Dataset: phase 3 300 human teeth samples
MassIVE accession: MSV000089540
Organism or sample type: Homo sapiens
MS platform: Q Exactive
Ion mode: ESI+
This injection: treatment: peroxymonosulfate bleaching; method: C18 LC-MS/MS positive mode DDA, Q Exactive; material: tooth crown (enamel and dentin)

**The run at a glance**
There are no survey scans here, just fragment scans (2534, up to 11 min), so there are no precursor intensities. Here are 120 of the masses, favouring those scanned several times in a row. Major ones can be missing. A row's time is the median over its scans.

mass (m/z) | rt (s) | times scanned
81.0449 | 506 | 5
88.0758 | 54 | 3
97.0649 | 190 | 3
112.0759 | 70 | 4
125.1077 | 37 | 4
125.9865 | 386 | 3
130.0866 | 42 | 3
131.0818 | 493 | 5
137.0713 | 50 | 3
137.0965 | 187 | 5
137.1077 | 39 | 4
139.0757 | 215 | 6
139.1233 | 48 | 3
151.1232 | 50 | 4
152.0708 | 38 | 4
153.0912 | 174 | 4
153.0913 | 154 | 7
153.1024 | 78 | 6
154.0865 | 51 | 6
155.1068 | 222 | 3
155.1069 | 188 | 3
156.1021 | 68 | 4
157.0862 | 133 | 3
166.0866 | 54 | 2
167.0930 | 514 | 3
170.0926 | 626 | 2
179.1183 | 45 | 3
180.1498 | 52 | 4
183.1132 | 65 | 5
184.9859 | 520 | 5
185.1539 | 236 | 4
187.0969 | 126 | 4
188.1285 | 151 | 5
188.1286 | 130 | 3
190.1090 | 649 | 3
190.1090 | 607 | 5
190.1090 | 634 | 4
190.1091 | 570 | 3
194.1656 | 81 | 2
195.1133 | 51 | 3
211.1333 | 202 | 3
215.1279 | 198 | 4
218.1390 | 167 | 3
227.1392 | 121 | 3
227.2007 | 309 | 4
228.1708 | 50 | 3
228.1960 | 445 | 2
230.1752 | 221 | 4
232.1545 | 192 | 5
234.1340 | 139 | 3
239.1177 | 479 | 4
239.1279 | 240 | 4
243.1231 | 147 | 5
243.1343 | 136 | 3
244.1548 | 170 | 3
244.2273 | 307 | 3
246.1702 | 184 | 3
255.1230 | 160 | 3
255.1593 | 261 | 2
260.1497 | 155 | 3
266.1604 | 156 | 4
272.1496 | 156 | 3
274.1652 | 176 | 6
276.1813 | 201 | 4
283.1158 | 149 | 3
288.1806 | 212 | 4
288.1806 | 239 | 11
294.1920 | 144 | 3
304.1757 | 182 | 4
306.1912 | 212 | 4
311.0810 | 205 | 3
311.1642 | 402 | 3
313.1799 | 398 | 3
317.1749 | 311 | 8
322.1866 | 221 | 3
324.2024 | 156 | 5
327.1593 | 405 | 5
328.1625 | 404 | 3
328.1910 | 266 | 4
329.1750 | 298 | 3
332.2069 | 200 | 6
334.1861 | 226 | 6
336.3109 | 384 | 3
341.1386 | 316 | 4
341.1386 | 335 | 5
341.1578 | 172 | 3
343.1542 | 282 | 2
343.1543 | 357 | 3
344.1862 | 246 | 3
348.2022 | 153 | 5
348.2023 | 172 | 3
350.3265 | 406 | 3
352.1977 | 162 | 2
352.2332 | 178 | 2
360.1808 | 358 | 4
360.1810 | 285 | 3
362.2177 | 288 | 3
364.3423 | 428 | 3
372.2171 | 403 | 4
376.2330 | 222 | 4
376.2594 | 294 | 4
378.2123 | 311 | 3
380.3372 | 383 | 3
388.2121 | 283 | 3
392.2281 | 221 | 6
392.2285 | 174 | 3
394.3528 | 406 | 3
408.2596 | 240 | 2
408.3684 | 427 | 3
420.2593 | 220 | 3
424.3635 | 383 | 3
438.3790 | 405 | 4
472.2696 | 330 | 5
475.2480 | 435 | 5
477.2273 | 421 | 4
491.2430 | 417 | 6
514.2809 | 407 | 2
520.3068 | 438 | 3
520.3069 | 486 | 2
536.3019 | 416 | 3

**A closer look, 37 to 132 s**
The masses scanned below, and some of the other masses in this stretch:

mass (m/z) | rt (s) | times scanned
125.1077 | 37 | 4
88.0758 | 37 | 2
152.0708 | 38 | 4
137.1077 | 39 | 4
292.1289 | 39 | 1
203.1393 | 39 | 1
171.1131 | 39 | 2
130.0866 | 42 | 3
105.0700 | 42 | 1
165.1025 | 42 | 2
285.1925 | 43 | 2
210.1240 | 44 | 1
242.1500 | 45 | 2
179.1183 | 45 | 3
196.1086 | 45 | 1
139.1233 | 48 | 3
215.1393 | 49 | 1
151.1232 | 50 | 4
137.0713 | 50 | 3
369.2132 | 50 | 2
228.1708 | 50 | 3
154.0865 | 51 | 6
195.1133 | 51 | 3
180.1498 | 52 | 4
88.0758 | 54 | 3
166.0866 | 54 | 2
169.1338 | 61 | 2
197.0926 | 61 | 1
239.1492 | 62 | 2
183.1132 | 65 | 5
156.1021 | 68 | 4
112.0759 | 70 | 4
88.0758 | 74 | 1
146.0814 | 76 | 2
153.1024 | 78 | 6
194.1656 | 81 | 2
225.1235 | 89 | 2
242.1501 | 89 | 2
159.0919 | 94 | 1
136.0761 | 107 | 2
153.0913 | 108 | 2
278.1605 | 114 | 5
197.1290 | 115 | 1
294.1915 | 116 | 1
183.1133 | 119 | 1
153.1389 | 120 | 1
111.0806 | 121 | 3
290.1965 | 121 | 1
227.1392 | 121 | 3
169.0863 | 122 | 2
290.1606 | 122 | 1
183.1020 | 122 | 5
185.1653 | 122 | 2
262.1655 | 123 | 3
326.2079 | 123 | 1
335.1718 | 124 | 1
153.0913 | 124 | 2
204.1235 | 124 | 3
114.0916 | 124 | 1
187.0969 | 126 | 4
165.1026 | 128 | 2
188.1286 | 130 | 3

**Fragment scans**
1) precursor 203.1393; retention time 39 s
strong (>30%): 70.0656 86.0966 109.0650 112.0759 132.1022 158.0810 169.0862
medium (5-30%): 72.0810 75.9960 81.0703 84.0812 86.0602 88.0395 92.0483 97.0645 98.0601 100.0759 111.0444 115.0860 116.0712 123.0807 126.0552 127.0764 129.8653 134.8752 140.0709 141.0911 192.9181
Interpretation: Ion C9H19N2O3+, likely [M+H]+ of C9H18N2O3; structure open. Confidence 0.73. Likely class: Carboxylic acids and derivatives.
Annotated peaks:
70.0656 C4H8N+
72.0810 C4H10N+
81.0703 C6H9+
84.0812 C5H10N+
86.0602 C4H8NO+
86.0966 C5H12N+
88.0395 C3H6NO2+
97.0645 C6H9O+
98.0601 C5H8NO+
100.0759 C5H10NO+
109.0650 C7H9O+
111.0444 C6H7O2+
112.0759 C6H10NO+
115.0860 C5H11N2O+
116.0712 C5H10NO2+
126.0552 C6H8NO2+
127.0764 C7H11O2+
132.1022 C6H14NO2+
140.0709 C7H10NO2+
141.0911 C8H13O2+
158.0810 C7H12NO3+
Candidates for C9H18N2O3 [M+H]+, with the chance of each:
Ala-Ile, CCC(C)C(NC(=O)C(C)N)C(=O)O 0.06
Ala-Leu, CC(C)CC(NC(=O)C(C)N)C(=O)O 0.04
other 0.90

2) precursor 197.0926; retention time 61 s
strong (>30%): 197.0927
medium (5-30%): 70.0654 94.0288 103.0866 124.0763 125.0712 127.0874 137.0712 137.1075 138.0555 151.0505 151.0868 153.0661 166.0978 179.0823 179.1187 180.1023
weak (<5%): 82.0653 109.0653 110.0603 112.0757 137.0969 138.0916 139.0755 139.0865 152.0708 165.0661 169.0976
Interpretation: The ion is C9H13N2O3+. Confidence 1.00.
Annotated peaks:
70.0654 C4H8N+
82.0653 C5H8N+
94.0288 C5H4NO+
109.0653 C7H9O+
110.0603 C6H8NO+
112.0757 C6H10NO+
124.0763 C7H10NO+
125.0712 C6H9N2O+
127.0874 C6H11N2O+
137.0712 C7H9N2O+
138.0555 C7H8NO2+
138.0916 C8H12NO+
139.0755 C8H11O2+
139.0865 C7H11N2O+
151.0505 C7H7N2O2+
151.0868 C8H11N2O+
152.0708 C8H10NO2+
153.0661 C7H9N2O2+
165.0661 C8H9N2O2+
169.0976 C8H13N2O2+
179.0823 C9H11N2O2+
197.0927 precursor

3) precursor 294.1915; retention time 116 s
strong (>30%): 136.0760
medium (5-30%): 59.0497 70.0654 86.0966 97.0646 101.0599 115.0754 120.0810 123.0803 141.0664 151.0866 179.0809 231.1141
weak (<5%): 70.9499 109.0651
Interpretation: Ranked ion formulas (unconfirmed): C13H28NO6+ 0.81. Under C13H28NO6+: assigned product ions: 115.0754 C6H11O2+, 109.0651 C7H9O+, 101.0599 C5H9O2+, 97.0646 C6H9O+, 59.0497 C3H7O+. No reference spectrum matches.

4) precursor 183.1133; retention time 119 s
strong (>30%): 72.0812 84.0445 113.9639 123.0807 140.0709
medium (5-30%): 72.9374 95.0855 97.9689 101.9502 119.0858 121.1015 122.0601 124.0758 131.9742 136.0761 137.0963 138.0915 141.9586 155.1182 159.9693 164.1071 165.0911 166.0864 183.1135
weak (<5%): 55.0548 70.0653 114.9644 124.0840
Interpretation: The ion is C9H15N2O2+. A better scan would help confirm this. Confidence 0.94.
Annotated peaks:
55.0548 C4H7+
70.0653 C4H8N+
72.0812 C4H10N+
84.0445 C4H6NO+
95.0855 C7H11+
122.0601 C7H8NO+
124.0758 C7H10NO+
136.0761 C8H10NO+
138.0915 C8H12NO+
140.0709 C7H10NO2+
155.1182 C8H15N2O+
166.0864 C9H12NO2+
183.1135 precursor

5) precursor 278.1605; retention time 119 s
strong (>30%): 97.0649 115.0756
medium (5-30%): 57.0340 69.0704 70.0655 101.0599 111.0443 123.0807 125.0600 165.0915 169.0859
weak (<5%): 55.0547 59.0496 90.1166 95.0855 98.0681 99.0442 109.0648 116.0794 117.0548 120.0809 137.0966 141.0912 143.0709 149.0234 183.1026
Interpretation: Ion C12H24NO6+, likely [M+NH4]+ of C12H20O6; structure open. Confidence 0.92.
Annotated peaks:
57.0340 C3H5O+
69.0704 C5H9+
97.0649 C6H9O+
101.0599 C5H9O2+
109.0648 C7H9O+
111.0443 C6H7O2+
115.0756 C6H11O2+
125.0600 C7H9O2+
149.0234 C8H5O3+
165.0915 C10H13O2+
169.0859 C9H13O3+

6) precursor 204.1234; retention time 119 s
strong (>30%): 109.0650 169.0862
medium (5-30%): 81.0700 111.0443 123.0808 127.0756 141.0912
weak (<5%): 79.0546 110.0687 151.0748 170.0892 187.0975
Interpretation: The ion is C9H18NO4+. Confidence 1.00. Likely class: Lactones.
Annotated peaks:
81.0700 C6H9+
109.0650 C7H9O+
111.0443 C6H7O2+
127.0756 C7H11O2+
141.0912 C8H13O2+
169.0862 C9H13O3+
187.0975 C9H15O4+

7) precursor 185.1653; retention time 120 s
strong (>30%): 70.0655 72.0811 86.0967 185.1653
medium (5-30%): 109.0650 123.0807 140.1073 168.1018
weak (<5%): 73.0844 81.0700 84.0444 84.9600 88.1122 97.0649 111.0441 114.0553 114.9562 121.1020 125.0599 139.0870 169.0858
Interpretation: The ion is C10H21N2O+. Confidence 0.97. Likely class: Carboxylic acids and derivatives.
Annotated peaks:
70.0655 C4H8N+
72.0811 C4H10N+
86.0967 C5H12N+
88.1122 C5H14N+
140.1073 C8H14NO+
185.1653 precursor

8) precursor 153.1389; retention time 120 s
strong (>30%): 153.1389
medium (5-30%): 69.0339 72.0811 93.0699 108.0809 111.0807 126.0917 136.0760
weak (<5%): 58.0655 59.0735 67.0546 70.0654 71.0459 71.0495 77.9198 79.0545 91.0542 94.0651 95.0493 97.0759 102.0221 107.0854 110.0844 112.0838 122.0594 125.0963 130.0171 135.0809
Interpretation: The ion is C9H17N2+.

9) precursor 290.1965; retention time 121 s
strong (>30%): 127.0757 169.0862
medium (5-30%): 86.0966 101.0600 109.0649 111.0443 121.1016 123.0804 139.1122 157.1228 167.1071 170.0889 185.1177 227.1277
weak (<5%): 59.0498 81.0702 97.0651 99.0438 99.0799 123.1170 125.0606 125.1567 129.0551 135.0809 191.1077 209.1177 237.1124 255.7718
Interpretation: Best ion formula, uncertain: C14H28NO5+. Confidence 0.55.
Annotated peaks:
81.0702 C6H9+
101.0600 C5H9O2+
109.0649 C7H9O+
111.0443 C6H7O2+
121.1016 C9H13+
123.1170 C9H15+
127.0757 C7H11O2+
139.1122 C9H15O+
157.1228 C9H17O2+
185.1177 C10H17O3+
209.1177 C12H17O3+
227.1277 C12H19O4+

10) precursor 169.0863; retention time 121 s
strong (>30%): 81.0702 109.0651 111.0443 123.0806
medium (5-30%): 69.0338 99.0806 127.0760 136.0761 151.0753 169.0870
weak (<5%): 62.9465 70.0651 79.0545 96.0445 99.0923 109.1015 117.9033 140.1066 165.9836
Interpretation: The ion is C9H13O3+. Confidence 1.00.
Annotated peaks:
69.0338 C4H5O+
81.0702 C6H9+
99.0806 C6H11O+
109.0651 C7H9O+
111.0443 C6H7O2+
127.0760 C7H11O2+
151.0753 C9H11O2+
169.0870 precursor

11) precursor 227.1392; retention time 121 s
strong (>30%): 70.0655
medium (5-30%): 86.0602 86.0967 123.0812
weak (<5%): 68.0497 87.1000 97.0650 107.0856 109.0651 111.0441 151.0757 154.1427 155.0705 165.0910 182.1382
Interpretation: Ion C11H19N2O3+, likely [M+H]+ of C11H18N2O3; structure open. Confidence 0.90.
Annotated peaks:
70.0655 C4H8N+
86.0602 C4H8NO+
86.0967 C5H12N+
109.0651 C7H9O+

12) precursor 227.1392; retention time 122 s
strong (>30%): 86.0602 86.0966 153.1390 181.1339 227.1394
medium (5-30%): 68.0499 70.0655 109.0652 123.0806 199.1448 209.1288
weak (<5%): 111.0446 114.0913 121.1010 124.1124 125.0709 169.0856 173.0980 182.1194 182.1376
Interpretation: Ion C11H19N2O3+, likely [M+H]+ of C11H18N2O3; structure open. Confidence 0.96.
Annotated peaks:
68.0499 C4H6N+
70.0655 C4H8N+
86.0602 C4H8NO+
86.0966 C5H12N+
109.0652 C7H9O+
153.1390 C9H17N2+
169.0856 C9H13O3+
181.1339 C10H17N2O+
199.1448 C10H19N2O2+
209.1288 C11H17N2O2+
227.1394 precursor
Candidates for C11H18N2O3 [M+H]+, with the chance of each:
CC(C)CC1NC(=O)C2C(O)CCN2C1=O 0.27
cyclo(L-Leu-L-4-Hyp), CC(C)CC1NC(=O)C2CC(O)CN2C1=O 0.12
cyclo(2-Hydroxy-Pro-Leu), CC(C)CC1NC(=O)C2(O)CCCN2C1=O 0.09
CCC(C)C1NC(=O)C2C(O)CCN2C1=O 0.06
CC(C)CC1N=C(O)C2CCC(O)N2C1=O 0.06
other 0.40

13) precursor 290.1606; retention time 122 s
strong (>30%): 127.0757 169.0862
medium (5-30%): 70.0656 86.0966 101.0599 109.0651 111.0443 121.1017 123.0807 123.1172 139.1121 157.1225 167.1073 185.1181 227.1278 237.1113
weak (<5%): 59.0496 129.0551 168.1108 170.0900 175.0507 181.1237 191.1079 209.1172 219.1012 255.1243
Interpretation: Ion C13H24NO6+, likely [M+NH4]+ of C13H20O6; structure open. Confidence 0.92.
Annotated peaks:
101.0599 C5H9O2+
109.0651 C7H9O+
111.0443 C6H7O2+
121.1017 C9H13+
123.1172 C9H15+
127.0757 C7H11O2+
139.1121 C9H15O+
157.1225 C9H17O2+
167.1073 C10H15O2+
169.0862 C9H13O3+
185.1181 C10H17O3+
227.1278 C12H19O4+
Candidates for C13H20O6 [M+NH4]+, with the chance of each:
6,8-dioxotridecanedioic acid, O=C(O)CCCCC(=O)CC(=O)CCCCC(=O)O 0.05
CCC1CC(=O)OC(C)CC(=O)OC(C)CC(=O)O1 0.03
CC(C)(CC(=O)CC(=O)CC(C)(C)C(=O)O)C(=O)O (in silico) 0.03
other 0.89

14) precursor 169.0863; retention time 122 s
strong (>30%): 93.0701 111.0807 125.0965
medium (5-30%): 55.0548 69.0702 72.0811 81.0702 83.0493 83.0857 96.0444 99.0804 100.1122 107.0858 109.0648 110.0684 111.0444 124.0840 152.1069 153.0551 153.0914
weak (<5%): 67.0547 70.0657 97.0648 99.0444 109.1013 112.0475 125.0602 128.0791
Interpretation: The ion is C9H13O3+. Confidence 0.99.
Annotated peaks:
55.0548 C4H7+
67.0547 C5H7+
69.0702 C5H9+
81.0702 C6H9+
83.0493 C5H7O+
83.0857 C6H11+
93.0701 C7H9+
97.0648 C6H9O+
99.0444 C5H7O2+
99.0804 C6H11O+
107.0858 C8H11+
109.0648 C7H9O+
111.0444 C6H7O2+
111.0807 C7H11O+
125.0602 C7H9O2+
125.0965 C8H13O+
153.0551 C8H9O3+

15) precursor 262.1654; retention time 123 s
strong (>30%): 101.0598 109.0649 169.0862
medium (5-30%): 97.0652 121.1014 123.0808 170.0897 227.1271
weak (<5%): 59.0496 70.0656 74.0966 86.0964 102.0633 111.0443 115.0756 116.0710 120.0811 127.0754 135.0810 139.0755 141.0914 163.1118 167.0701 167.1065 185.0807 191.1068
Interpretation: Ion C12H24NO5+, likely [M+NH4]+ of C12H20O5; structure open. Confidence 0.97.
Annotated peaks:
97.0652 C6H9O+
101.0598 C5H9O2+
109.0649 C7H9O+
115.0756 C6H11O2+
121.1014 C9H13+
167.0701 C9H11O3+
167.1065 C10H15O2+
169.0862 C9H13O3+

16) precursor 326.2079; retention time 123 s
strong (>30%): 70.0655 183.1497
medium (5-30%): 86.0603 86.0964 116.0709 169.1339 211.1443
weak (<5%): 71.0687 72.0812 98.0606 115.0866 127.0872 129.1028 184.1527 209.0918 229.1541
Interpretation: Ion C16H28N3O4+, likely [M+H]+ of C16H27N3O4; structure open. Confidence 0.97.
Annotated peaks:
70.0655 C4H8N+
86.0603 C4H8NO+
86.0964 C5H12N+
115.0866 C5H11N2O+
116.0709 C5H10NO2+
129.1028 C6H13N2O+
169.1339 C9H17N2O+
183.1497 C10H19N2O+
211.1443 C11H19N2O2+
Candidates for C16H27N3O4 [M+H]+, with the chance of each:
Pro-Leu-Pro, CC(C)CC(NC(=O)C1CCCN1)C(=O)N1CCCC1C(=O)O 0.21
Pro-Ile-Pro, CCC(C)C(NC(=O)C1CCCN1)C(=O)N1CCCC1C(=O)O 0.18
other 0.61

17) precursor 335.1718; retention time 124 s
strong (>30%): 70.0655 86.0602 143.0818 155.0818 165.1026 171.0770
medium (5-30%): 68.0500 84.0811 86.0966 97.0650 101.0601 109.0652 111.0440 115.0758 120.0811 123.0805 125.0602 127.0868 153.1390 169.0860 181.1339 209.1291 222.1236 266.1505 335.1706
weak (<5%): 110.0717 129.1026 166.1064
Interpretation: Ion C16H23N4O4+, likely [M+H]+ of C16H22N4O4; structure open. Confidence 0.98.
Annotated peaks:
68.0500 C4H6N+
70.0655 C4H8N+
84.0811 C5H10N+
86.0602 C4H8NO+
86.0966 C5H12N+
97.0650 C6H9O+
101.0601 C5H9O2+
109.0652 C7H9O+
110.0717 C5H8N3+
111.0440 C6H7O2+
115.0758 C6H11O2+
120.0811 C8H10N+
125.0602 C7H9O2+
127.0868 C6H11N2O+
129.1026 C6H13N2O+
143.0818 C6H11N2O2+
153.1390 C9H17N2+
155.0818 C7H11N2O2+
165.1026 C9H13N2O+
169.0860 C9H13O3+
171.0770 C7H11N2O3+
181.1339 C10H17N2O+
209.1291 C11H17N2O2+
222.1236 C11H16N3O2+
266.1505 C13H20N3O3+
335.1706 precursor

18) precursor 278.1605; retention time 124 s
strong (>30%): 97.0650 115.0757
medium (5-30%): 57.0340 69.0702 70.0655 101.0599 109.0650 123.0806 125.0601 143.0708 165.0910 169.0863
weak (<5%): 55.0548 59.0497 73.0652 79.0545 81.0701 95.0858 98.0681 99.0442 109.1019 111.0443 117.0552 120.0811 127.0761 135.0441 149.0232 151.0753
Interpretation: Ion C12H24NO6+, likely [M+NH4]+ of C12H20O6; structure open. Confidence 0.92.
Annotated peaks:
55.0548 C4H7+
57.0340 C3H5O+
69.0702 C5H9+
95.0858 C7H11+
97.0650 C6H9O+
99.0442 C5H7O2+
101.0599 C5H9O2+
109.0650 C7H9O+
111.0443 C6H7O2+
115.0757 C6H11O2+
125.0601 C7H9O2+
143.0708 C7H11O3+
165.0910 C10H13O2+
169.0863 C9H13O3+

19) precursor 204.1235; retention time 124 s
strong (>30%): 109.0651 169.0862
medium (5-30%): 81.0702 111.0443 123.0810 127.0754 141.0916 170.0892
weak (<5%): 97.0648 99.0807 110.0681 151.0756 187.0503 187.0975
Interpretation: The ion is C9H18NO4+. Confidence 1.00.
Annotated peaks:
81.0702 C6H9+
109.0651 C7H9O+
111.0443 C6H7O2+
127.0754 C7H11O2+
141.0916 C8H13O2+
151.0756 C9H11O2+
169.0862 C9H13O3+

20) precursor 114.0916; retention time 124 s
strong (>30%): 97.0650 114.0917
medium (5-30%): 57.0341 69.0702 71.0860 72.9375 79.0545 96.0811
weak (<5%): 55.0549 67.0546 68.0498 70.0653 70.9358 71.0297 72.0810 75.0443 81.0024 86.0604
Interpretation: Ion C6H12NO+, likely [M+H]+ of C6H11NO; structure open. Confidence 0.89.
Annotated peaks:
55.0549 C4H7+
57.0341 C3H5O+
67.0546 C5H7+
68.0498 C4H6N+
69.0702 C5H9+
70.0653 C4H8N+
71.0860 C5H11+
72.0810 C4H10N+
79.0545 C6H7+
86.0604 C4H8NO+
96.0811 C6H10N+
97.0650 C6H9O+
114.0917 precursor

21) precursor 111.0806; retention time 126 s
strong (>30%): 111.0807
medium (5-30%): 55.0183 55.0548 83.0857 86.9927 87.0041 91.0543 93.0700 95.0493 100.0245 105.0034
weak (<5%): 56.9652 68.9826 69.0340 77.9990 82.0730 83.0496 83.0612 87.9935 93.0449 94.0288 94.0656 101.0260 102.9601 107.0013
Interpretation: The ion is C7H11O+.

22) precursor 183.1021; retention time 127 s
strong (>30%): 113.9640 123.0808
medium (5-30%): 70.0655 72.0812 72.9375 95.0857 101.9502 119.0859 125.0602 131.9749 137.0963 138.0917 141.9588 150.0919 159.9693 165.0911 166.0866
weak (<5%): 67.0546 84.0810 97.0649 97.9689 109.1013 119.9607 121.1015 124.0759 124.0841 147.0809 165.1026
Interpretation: Ion C10H15O3+, likely [M+H]+ of C10H14O3; structure open. Some main peaks are unassigned, so the spectrum may be mixed.

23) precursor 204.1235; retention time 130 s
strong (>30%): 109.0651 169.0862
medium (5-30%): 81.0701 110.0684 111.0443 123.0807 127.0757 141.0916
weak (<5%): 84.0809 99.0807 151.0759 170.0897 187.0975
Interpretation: The ion is C9H18NO4+. Confidence 1.00. Likely class: Lactones.
Annotated peaks:
81.0701 C6H9+
109.0651 C7H9O+
111.0443 C6H7O2+
127.0757 C7H11O2+
141.0916 C8H13O2+
169.0862 C9H13O3+

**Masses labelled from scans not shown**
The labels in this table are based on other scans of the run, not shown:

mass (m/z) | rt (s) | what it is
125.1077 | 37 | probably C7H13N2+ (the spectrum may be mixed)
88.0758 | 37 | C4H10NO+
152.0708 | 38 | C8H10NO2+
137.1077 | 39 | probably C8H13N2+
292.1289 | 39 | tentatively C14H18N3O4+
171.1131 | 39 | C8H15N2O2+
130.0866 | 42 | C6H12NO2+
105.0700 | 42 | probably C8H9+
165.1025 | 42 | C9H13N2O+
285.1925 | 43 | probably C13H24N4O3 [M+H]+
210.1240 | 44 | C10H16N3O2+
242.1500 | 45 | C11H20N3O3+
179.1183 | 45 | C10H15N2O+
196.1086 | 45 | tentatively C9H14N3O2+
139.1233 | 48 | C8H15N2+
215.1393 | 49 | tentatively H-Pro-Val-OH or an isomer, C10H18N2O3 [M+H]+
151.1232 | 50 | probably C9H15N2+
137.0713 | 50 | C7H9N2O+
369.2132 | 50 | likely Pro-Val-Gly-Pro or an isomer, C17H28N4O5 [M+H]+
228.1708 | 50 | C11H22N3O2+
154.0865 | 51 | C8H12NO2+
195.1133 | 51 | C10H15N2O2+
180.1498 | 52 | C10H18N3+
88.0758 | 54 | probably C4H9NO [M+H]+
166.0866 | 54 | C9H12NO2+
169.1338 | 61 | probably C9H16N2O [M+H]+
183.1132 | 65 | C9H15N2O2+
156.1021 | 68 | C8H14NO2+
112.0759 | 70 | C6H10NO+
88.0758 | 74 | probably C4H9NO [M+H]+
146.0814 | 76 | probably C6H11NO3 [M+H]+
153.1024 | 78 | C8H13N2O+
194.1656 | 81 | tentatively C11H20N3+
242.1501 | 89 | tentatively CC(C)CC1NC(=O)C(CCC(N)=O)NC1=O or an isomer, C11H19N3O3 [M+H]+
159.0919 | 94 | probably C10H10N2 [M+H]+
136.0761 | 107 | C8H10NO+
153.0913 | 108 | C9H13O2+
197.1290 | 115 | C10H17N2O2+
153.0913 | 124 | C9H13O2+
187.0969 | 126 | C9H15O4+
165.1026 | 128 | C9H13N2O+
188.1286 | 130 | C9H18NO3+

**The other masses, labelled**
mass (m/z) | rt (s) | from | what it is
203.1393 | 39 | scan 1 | probably C9H18N2O3 [M+H]+
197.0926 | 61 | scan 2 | C9H13N2O3+
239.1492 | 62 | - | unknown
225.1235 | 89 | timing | probably [M+H-NH3]+ of the molecule that gives 242.1501 (tentatively CC(C)CC1NC(=O)C(CCC(N)=O)NC1=O or an isomer)
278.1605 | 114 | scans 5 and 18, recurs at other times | probably C12H20O6 [M+NH4]+ (perhaps background, or a peak's tail)
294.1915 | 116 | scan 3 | unknown
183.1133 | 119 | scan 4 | probably C9H15N2O2+
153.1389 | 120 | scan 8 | probably C9H17N2+
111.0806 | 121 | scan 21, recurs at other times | probably C7H11O+ (perhaps background, or a peak's tail)
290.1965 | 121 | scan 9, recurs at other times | tentatively C14H28NO5+ (perhaps background, or a peak's tail)
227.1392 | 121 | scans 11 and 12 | probably C11H18N2O3 [M+H]+
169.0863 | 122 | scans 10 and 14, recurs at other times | C9H13O3+ (perhaps background, or a peak's tail)
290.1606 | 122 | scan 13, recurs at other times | probably C13H20O6 [M+NH4]+ (perhaps background, or a peak's tail)
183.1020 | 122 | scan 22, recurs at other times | probably C10H14O3 [M+H]+ (the spectrum may be mixed) (perhaps background, or a peak's tail)
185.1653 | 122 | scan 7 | C10H21N2O+
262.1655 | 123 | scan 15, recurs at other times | probably C12H20O5 [M+NH4]+ (perhaps background, or a peak's tail)
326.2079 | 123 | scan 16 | probably C16H27N3O4 [M+H]+
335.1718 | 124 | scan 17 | probably C16H22N4O4 [M+H]+
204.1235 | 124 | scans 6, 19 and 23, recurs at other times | C9H18NO4+ (perhaps background, or a peak's tail)
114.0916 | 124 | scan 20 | probably C6H11NO [M+H]+

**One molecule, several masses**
- At 89 s, 2 masses probably come from one molecule, tentatively CC(C)CC1NC(=O)C(CCC(N)=O)NC1=O or an isomer (C11H19N3O3): 242.1501 [M+H]+ and 225.1235 [M+H-NH3]+.